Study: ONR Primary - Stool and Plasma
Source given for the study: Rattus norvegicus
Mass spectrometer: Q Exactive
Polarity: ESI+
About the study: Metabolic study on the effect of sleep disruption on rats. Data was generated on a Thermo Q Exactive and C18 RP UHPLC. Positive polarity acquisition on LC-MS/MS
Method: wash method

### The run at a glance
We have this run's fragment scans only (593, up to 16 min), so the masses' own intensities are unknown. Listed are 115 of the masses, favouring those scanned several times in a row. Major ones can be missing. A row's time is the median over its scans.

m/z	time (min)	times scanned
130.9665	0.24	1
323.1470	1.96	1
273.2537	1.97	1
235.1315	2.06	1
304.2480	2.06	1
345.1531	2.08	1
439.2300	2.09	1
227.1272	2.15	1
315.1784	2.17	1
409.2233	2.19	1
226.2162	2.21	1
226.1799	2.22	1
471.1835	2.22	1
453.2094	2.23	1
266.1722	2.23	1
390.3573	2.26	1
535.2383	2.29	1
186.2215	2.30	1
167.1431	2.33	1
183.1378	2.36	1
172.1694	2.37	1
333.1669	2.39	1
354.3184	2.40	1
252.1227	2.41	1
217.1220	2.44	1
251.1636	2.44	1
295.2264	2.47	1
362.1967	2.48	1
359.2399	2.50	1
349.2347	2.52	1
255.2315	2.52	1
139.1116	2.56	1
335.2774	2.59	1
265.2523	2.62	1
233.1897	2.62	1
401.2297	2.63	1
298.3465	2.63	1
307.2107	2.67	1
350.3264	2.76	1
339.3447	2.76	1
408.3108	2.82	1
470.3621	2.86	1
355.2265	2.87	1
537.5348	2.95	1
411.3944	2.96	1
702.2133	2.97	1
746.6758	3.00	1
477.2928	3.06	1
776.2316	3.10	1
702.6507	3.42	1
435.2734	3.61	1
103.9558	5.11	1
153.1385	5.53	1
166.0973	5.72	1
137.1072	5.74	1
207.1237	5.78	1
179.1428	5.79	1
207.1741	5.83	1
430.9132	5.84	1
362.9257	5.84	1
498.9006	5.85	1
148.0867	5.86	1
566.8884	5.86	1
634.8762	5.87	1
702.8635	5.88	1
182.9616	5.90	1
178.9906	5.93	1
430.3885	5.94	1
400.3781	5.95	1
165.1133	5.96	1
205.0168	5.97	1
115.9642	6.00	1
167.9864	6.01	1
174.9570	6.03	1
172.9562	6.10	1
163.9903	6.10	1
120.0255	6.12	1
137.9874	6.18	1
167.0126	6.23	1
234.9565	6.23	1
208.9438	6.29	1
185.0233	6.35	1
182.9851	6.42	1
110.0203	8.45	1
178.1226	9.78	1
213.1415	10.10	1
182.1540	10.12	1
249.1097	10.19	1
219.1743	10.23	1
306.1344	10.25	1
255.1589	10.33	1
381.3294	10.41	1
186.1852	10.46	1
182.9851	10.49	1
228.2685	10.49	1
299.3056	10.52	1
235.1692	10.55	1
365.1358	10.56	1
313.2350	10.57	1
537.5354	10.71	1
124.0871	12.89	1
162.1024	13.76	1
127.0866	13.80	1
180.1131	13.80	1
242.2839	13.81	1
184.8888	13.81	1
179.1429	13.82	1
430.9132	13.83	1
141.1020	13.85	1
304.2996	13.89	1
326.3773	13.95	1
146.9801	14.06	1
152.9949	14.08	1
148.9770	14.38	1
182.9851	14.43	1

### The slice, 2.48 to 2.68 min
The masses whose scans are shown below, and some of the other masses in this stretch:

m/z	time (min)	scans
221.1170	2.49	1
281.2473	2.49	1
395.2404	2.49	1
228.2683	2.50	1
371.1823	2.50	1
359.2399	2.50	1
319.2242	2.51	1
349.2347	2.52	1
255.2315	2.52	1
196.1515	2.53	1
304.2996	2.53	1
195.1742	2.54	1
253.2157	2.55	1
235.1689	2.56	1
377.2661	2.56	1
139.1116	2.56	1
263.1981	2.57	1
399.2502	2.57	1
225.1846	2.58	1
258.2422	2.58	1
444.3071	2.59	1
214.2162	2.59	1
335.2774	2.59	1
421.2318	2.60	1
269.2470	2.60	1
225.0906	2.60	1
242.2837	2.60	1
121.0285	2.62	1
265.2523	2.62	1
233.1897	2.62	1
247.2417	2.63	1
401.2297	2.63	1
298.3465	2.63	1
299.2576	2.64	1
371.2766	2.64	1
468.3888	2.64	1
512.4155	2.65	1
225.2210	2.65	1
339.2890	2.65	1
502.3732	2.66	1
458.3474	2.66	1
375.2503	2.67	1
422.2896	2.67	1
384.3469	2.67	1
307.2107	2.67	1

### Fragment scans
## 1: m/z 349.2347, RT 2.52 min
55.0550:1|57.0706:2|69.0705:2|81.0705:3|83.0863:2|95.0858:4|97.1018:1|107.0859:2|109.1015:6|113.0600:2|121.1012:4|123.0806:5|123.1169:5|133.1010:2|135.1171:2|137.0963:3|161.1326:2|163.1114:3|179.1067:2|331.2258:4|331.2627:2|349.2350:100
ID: Mass differences fit H2O to 331.2258. By mass alone: 137.0963 C9H13O+, 135.1171 C10H15+, 133.1010 C10H13+, 123.1169 C9H15+, 123.0806 C8H11O+, 121.1012 C9H13+, 113.0600 C6H9O2+, 109.1015 C8H13+, 107.0859 C8H11+, 97.1018 C7H13+, 95.0858 C7H11+, 81.0705 C6H9+. Candidate ion formulas, none certain: C19H34NaO4+ 0.31. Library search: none.

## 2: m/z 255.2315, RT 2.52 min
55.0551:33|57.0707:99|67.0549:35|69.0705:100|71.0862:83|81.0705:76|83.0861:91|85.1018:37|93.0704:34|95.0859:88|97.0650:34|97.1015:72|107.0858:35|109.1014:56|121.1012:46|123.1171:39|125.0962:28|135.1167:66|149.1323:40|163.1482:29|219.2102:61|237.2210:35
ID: Ion formula C16H31O2+; adduct and structure open. Confidence 1.00. Likely class: Fatty Acyls.
Peaks: 55.0551 C4H7+; 57.0707 C4H9+; 67.0549 C5H7+; 69.0705 C5H9+; 71.0862 C5H11+; 81.0705 C6H9+; 83.0861 C6H11+; 85.1018 C6H13+; 93.0704 C7H9+; 95.0859 C7H11+; 97.0650 C6H9O+; 97.1015 C7H13+; 107.0858 C8H11+; 109.1014 C8H13+; 121.1012 C9H13+; 123.1171 C9H15+; 125.0962 C8H13O+; 135.1167 C10H15+; 237.2210 C16H29O+ (H2O lost)

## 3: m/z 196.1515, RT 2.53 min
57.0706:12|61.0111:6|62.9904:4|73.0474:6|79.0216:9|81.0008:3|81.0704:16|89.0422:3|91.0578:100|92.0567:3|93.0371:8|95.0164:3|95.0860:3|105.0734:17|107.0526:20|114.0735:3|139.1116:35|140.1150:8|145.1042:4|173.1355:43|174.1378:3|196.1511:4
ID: No confident formula. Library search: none.

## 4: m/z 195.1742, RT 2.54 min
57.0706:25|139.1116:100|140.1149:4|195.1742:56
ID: Likely formula C13H22O ([M+H]+, ion C13H23O+). Confidence 0.92.
Peaks: 57.0706 C4H9+; 139.1116 C9H15O+ (C4H8 lost); 195.1742 C13H23O+ (precursor)

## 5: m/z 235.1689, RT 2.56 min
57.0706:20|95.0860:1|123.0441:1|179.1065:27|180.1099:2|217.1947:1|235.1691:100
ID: [M+H]+ of C15H22O2; a weak lead is 3,5-Ditert-butyl-4-hydroxybenzaldehyde, CC(C)(C)c1cc(C=O)cc(C(C)(C)C)c1O or something close to it. Confidence 0.59.
Peaks: 57.0706 C4H9+; 123.0441 C7H7O2+; 179.1065 C11H15O2+ (C4H8 lost); 235.1691 C15H23O2+ (precursor)
Ranked candidates for C15H22O2 [M+H]+: 22% 3,5-Ditert-butyl-4-hydroxybenzaldehyde, CC(C)(C)c1cc(C=O)cc(C(C)(C)C)c1O; 6% 3,5-Di-tert-butylsalicylaldehyde, CC(C)(C)c1cc(C=O)c(O)c(C(C)(C)C)c1; 72% none of these

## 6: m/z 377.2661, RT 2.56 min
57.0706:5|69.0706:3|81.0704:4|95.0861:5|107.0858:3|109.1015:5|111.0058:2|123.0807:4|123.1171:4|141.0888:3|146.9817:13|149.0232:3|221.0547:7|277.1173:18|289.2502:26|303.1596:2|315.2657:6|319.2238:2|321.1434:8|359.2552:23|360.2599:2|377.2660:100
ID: Likely formula C21H38O4 ([M+Na]+, ion C21H38NaO4+).

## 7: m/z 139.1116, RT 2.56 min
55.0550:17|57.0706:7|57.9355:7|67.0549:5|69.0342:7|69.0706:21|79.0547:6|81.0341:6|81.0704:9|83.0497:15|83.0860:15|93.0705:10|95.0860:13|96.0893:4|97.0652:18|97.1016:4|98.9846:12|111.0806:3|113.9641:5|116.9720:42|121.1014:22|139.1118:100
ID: Likely formula C9H14O ([M+H]+, ion C9H15O+). Confidence 1.00.
Peaks: 55.0550 C4H7+ (C5H8O lost); 57.0706 C4H9+ (C5H6O lost); 67.0549 C5H7+ (C4H8O lost); 69.0342 C4H5O+ (C5H10 lost); 69.0706 C5H9+ (C4H6O lost); 79.0547 C6H7+ (C3H8O lost); 81.0341 C5H5O+ (C4H10 lost); 81.0704 C6H9+ (C3H6O lost); 83.0497 C5H7O+ (C4H8 lost); 83.0860 C6H11+ (C3H4O lost); 93.0705 C7H9+ (C2H6O lost); 95.0860 C7H11+ (C2H4O lost); 97.0652 C6H9O+ (C3H6 lost); 97.1016 C7H13+ (C2H2O lost); 111.0806 C7H11O+ (C2H4 lost); 121.1014 C9H13+ (H2O lost); 139.1118 C9H15O+ (precursor)
Ranked candidates for C9H14O [M+H]+: 9% 2-pentylfuran, CCCCCc1ccco1; 7% 7-methyloct-6-en-1-yn-3-ol, C#CC(O)CCC=C(C)C; 4% 4-propan-2-ylcyclohexa-1,5-dien-1-ol, CC(C)C1C=CC(O)=CC1; 80% none of these

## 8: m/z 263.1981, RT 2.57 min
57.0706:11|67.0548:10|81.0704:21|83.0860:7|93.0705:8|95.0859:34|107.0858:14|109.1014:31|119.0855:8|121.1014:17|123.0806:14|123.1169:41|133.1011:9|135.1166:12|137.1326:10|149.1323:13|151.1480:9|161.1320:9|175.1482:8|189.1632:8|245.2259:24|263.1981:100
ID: Ion formula C15H28NaO2+; adduct and structure open. This ion alone may not settle the call. Confidence 0.97.
Peaks: 57.0706 C4H9+; 67.0548 C5H7+; 81.0704 C6H9+; 83.0860 C6H11+; 93.0705 C7H9+; 95.0859 C7H11+; 107.0858 C8H11+; 109.1014 C8H13+; 119.0855 C9H11+; 121.1014 C9H13+; 123.0806 C8H11O+; 123.1169 C9H15+; 133.1011 C10H13+; 135.1166 C10H15+; 137.1326 C10H17+; 149.1323 C11H17+; 151.1480 C11H19+; 161.1320 C12H17+; 175.1482 C13H19+; 263.1981 C15H28NaO2+ (precursor)

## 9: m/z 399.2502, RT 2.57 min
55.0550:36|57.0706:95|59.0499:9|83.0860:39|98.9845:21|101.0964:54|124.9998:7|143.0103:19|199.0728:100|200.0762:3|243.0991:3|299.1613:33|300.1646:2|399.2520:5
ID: Tentatively Tri(butoxyethyl)phosphate, CCCCOCCOP(=O)(OCCOCCCC)OCCOCCCC (C18H39O7P, [M+H]+). Confidence 0.57. Likely class: Organic phosphoric acids and derivatives.
Peaks: 55.0550 C4H7+; 57.0706 C4H9+; 59.0499 C3H7O+; 83.0860 C6H11+; 98.9845 H4O4P+; 101.0964 C6H13O+; 124.9998 C2H6O4P+; 143.0103 C2H8O5P+; 199.0728 C6H16O5P+; 399.2520 C18H40O7P+ (precursor)
Ranked candidates for C18H39O7P [M+H]+: 57% Tri(butoxyethyl)phosphate, CCCCOCCOP(=O)(OCCOCCCC)OCCOCCCC; 43% none of these

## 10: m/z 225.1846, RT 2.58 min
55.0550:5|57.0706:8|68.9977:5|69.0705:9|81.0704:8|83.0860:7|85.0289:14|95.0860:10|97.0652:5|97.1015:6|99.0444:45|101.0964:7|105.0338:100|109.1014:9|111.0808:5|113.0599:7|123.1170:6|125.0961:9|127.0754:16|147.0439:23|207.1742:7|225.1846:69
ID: Ion formula C14H25O2+; adduct and structure open.

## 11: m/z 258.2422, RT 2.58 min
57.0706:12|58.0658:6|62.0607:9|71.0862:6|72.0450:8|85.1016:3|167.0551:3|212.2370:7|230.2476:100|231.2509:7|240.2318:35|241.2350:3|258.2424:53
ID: Likely formula C15H31NO2 ([M+H]+, ion C15H32NO2+). Confidence 0.93. Likely class: Carboxylic acids and derivatives.
Peaks: 57.0706 C4H9+; 58.0658 C3H8N+; 62.0607 C2H8NO+; 71.0862 C5H11+; 72.0450 C3H6NO+; 212.2370 C14H30N+ (CH2O2 lost); 230.2476 C14H32NO+ (CO lost); 240.2318 C15H30NO+ (H2O lost); 258.2424 C15H32NO2+ (precursor)
Ranked candidates for C15H31NO2 [M+H]+: 20% CCCCCCCCCCCCN(C=O)CCO (in silico); 80% none of these

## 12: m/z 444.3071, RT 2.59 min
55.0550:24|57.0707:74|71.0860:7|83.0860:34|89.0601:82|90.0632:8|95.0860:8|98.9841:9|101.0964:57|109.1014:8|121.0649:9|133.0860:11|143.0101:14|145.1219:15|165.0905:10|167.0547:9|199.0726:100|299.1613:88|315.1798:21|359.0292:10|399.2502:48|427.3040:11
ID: Ion formula probably C20H47NO7P+. Confidence 0.51.
Peaks: 55.0550 C4H7+; 57.0707 C4H9+; 71.0860 C5H11+; 83.0860 C6H11+; 89.0601 C4H9O2+; 95.0860 C7H11+; 98.9841 H4O4P+; 101.0964 C6H13O+; 109.1014 C8H13+; 121.0649 C8H9O+; 133.0860 C6H13O3+; 143.0101 C2H8O5P+; 145.1219 C8H17O2+; 165.0905 C10H13O2+; 199.0726 C6H16O5P+

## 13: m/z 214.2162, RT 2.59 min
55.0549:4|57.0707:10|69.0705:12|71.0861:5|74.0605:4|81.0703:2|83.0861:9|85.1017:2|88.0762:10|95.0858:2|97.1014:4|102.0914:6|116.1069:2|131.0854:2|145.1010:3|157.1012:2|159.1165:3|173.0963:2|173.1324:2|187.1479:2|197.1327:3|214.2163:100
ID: Likely formula C13H27NO ([M+H]+, ion C13H28NO+). Confidence 0.91.
Peaks: 55.0549 C4H7+; 57.0707 C4H9+; 69.0705 C5H9+; 71.0861 C5H11+; 74.0605 C3H8NO+; 81.0703 C6H9+; 83.0861 C6H11+; 85.1017 C6H13+; 88.0762 C4H10NO+; 95.0858 C7H11+; 97.1014 C7H13+; 102.0914 C5H12NO+; 116.1069 C6H14NO+ (C7H14 lost); 214.2163 C13H28NO+ (precursor)

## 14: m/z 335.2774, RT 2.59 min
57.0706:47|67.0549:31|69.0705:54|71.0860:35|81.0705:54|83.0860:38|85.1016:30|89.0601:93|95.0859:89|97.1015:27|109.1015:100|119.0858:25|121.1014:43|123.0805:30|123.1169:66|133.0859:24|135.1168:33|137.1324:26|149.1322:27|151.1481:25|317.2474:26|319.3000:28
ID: Likely formula C18H38O5 ([M+H]+, ion C18H39O5+). Confidence 0.91.
Peaks: 57.0706 C4H9+; 67.0549 C5H7+; 69.0705 C5H9+; 71.0860 C5H11+; 81.0705 C6H9+; 83.0860 C6H11+; 85.1016 C6H13+; 95.0859 C7H11+; 97.1015 C7H13+; 109.1015 C8H13+; 119.0858 C9H11+; 121.1014 C9H13+; 123.0805 C8H11O+; 123.1169 C9H15+; 135.1168 C10H15+; 137.1324 C10H17+; 149.1322 C11H17+; 151.1481 C11H19+
Ranked candidates for C18H38O5 [M+H]+: 22% 2-[2-[2-(2-decoxyethoxy)ethoxy]ethoxy]ethanol, CCCCCCCCCCOCCOCCOCCOCCO; 78% none of these

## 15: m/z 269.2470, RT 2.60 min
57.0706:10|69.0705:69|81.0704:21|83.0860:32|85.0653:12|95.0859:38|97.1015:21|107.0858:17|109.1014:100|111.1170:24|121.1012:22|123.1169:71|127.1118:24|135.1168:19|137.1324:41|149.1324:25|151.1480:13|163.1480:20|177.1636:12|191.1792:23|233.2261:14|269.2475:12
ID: Likely formula C17H32O2 ([M+H]+, ion C17H33O2+). Confidence 0.86.
Peaks: 57.0706 C4H9+; 69.0705 C5H9+; 81.0704 C6H9+; 83.0860 C6H11+; 85.0653 C5H9O+; 95.0859 C7H11+; 97.1015 C7H13+; 107.0858 C8H11+; 109.1014 C8H13+; 111.1170 C8H15+; 121.1012 C9H13+; 123.1169 C9H15+; 127.1118 C8H15O+; 135.1168 C10H15+; 137.1324 C10H17+; 151.1480 C11H19+; 191.1792 C14H23+; 233.2261 C17H29+ (2 H2O lost); 269.2475 C17H33O2+ (precursor)
Ranked candidates for C17H32O2 [M+H]+: 16% CC(O)CC1C(C)(O)CCC2C(C)(C)CCCC21C; 84% none of these

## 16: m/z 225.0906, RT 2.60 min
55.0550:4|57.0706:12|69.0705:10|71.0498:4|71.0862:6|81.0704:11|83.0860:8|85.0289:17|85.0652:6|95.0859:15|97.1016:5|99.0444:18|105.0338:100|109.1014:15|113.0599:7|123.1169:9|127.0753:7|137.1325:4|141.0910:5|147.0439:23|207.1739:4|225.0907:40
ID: Likely Dibenzoylmethane, O=C(CC(=O)c1ccccc1)c1ccccc1 (C15H12O2, [M+H]+). Confidence 0.78.
Peaks: 55.0550 C4H7+; 71.0498 C4H7O+; 85.0289 C4H5O2+; 99.0444 C5H7O2+; 105.0338 C7H5O+ benzoyl; 147.0439 C9H7O2+ from *C(=O)CC(=O)c1ccccc1; 225.0907 C15H13O2+ (precursor)
Ranked candidates for C15H12O2 [M+H]+: 78% Dibenzoylmethane, O=C(CC(=O)c1ccccc1)c1ccccc1; 5% phenyl-(3-phenyloxiran-2-yl)methanone, O=C(c1ccccc1)C1OC1c1ccccc1; 17% none of these

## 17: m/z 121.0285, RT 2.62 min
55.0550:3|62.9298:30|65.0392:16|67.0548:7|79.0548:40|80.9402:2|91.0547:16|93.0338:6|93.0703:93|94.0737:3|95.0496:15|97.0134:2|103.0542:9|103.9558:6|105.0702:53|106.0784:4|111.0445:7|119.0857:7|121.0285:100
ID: Ion formula C7H5O2+; adduct and structure open.

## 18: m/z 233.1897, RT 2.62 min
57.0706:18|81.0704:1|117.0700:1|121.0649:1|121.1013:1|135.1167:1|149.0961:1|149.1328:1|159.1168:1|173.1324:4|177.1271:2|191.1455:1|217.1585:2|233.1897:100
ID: Likely formula C16H24O ([M+H]+, ion C16H25O+). Confidence 0.82.
Peaks: 57.0706 C4H9+; 117.0700 C9H9+; 121.0649 C8H9O+; 121.1013 C9H13+; 173.1324 C13H17+ (C3H8O lost); 177.1271 C12H17O+ (C4H8 lost); 217.1585 C15H21O+ (CH4 lost); 233.1897 C16H25O+ (precursor)
Ranked candidates for C16H24O [M+H]+: 5% 1-(3,5-ditert-butylphenyl)ethanone, CC(=O)c1cc(C(C)(C)C)cc(C(C)(C)C)c1; 5% 2,6-ditert-butyl-4-ethenylphenol, C=Cc1cc(C(C)(C)C)c(O)c(C(C)(C)C)c1; 90% none of these

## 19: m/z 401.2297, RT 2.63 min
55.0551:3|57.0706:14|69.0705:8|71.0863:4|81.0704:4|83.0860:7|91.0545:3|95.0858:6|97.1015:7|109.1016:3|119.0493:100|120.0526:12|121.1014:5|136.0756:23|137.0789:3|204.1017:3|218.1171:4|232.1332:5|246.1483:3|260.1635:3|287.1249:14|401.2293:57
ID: By mass alone: 136.0756 C8H10NO+, 97.1015 C7H13+, 95.0858 C7H11+, 83.0860 C6H11+, 69.0705 C5H9+. No confident formula. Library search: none.

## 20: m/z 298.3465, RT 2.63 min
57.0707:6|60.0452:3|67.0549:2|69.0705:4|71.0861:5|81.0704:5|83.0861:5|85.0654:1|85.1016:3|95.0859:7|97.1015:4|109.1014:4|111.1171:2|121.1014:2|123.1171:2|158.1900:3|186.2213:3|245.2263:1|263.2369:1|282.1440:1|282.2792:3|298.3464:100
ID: Ion formula C20H44N+; adduct and structure open.

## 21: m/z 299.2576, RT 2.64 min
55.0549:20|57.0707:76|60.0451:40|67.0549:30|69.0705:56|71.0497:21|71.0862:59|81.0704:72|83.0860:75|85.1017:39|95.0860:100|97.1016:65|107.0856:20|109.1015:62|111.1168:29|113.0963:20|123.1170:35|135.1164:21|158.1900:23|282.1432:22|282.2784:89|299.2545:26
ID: Likely formula C18H34O3 ([M+H]+, ion C18H35O3+). Confidence 0.77.
Peaks: 55.0549 C4H7+; 57.0707 C4H9+; 67.0549 C5H7+; 69.0705 C5H9+; 71.0497 C4H7O+; 71.0862 C5H11+; 81.0704 C6H9+; 83.0860 C6H11+; 85.1017 C6H13+; 95.0860 C7H11+; 97.1016 C7H13+; 107.0856 C8H11+; 109.1015 C8H13+; 111.1168 C8H15+; 113.0963 C7H13O+; 123.1170 C9H15+; 135.1164 C10H15+

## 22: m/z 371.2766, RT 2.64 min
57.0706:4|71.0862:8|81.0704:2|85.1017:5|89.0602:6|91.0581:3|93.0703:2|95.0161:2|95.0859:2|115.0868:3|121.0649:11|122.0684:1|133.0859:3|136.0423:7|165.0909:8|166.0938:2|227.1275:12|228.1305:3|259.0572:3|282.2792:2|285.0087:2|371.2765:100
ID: Ion formula C19H40NaO5+; adduct and structure open. Confidence 0.96. Likely class: Organooxygen compounds. This ion alone may not settle the call.
Peaks: 57.0706 C4H9+; 71.0862 C5H11+; 81.0704 C6H9+; 85.1017 C6H13+; 93.0703 C7H9+; 95.0859 C7H11+; 121.0649 C8H9O+; 371.2765 C19H40NaO5+ (precursor)

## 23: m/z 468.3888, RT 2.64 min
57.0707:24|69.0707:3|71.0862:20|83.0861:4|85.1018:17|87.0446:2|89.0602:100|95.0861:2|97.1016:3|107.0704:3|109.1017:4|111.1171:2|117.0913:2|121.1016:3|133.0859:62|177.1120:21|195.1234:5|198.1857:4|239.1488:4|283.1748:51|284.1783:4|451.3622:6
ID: [M+NH4]+ of C24H50O7; a weak lead is Hexaethylene glycol monododecyl ether, CCCCCCCCCCCCOCCOCCOCCOCCOCCOCCO or something close to it. Confidence 0.56. Likely class: Organooxygen compounds.
Peaks: 57.0707 C4H9+; 71.0862 C5H11+; 85.1018 C6H13+; 109.1017 C8H13+; 195.1234 C8H19O5+

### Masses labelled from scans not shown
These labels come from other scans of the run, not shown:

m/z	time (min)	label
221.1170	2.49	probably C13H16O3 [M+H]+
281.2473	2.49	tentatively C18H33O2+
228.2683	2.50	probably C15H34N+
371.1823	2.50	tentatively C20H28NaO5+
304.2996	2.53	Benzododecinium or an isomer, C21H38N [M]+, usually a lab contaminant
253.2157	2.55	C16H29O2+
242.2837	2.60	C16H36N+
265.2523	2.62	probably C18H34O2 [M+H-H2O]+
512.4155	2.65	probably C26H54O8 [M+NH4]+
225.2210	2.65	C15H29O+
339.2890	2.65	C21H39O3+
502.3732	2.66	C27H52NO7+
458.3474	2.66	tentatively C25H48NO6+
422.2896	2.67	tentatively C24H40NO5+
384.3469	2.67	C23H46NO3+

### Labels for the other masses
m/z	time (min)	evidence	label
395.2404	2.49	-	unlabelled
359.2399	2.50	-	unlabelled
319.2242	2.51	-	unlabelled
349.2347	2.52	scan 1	unlabelled
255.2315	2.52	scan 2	C16H31O2+
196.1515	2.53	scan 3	unlabelled
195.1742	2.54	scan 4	probably C13H22O [M+H]+
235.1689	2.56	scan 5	tentatively 3,5-Ditert-butyl-4-hydroxybenzaldehyde or an isomer, C15H22O2 [M+H]+, usually a lab contaminant
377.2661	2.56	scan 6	probably C21H38O4 [M+Na]+
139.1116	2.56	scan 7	probably C9H14O [M+H]+
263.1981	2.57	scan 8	probably C15H28NaO2+
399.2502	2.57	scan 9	tentatively Tri(butoxyethyl)phosphate, C18H39O7P [M+H]+, usually a lab contaminant
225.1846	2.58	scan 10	probably C14H25O2+
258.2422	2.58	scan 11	probably C15H31NO2 [M+H]+
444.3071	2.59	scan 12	tentatively C20H47NO7P+
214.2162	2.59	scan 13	probably C13H27NO [M+H]+
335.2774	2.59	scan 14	probably C18H38O5 [M+H]+
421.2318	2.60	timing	probably [M+Na]+ of the molecule that gives 399.2502 (tentatively Tri(butoxyethyl)phosphate), usually a lab contaminant
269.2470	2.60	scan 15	probably C17H32O2 [M+H]+
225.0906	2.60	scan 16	likely Dibenzoylmethane, C15H12O2 [M+H]+
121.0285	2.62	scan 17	probably C7H5O2+
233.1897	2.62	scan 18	probably C16H24O [M+H]+
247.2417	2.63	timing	probably [M+H-2H2O]+ of the molecule that gives 265.2523 (C18H34O2)
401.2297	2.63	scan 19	unlabelled
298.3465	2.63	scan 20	probably C20H44N+
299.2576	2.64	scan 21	probably C18H34O3 [M+H]+
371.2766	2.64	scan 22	probably C19H40NaO5+
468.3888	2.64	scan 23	tentatively Hexaethylene glycol monododecyl ether or an isomer, C24H50O7 [M+NH4]+, usually a lab contaminant
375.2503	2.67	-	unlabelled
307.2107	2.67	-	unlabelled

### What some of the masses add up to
- At 2.57 min, 2 masses probably come from one molecule, tentatively Tri(butoxyethyl)phosphate (C18H39O7P), usually a lab contaminant: 399.2502 [M+H]+ and 421.2318 [M+Na]+.
- At 2.62 min, 2 masses probably come from one molecule, C18H34O2: 265.2523 [M+H-H2O]+ and 247.2417 [M+H-2H2O]+.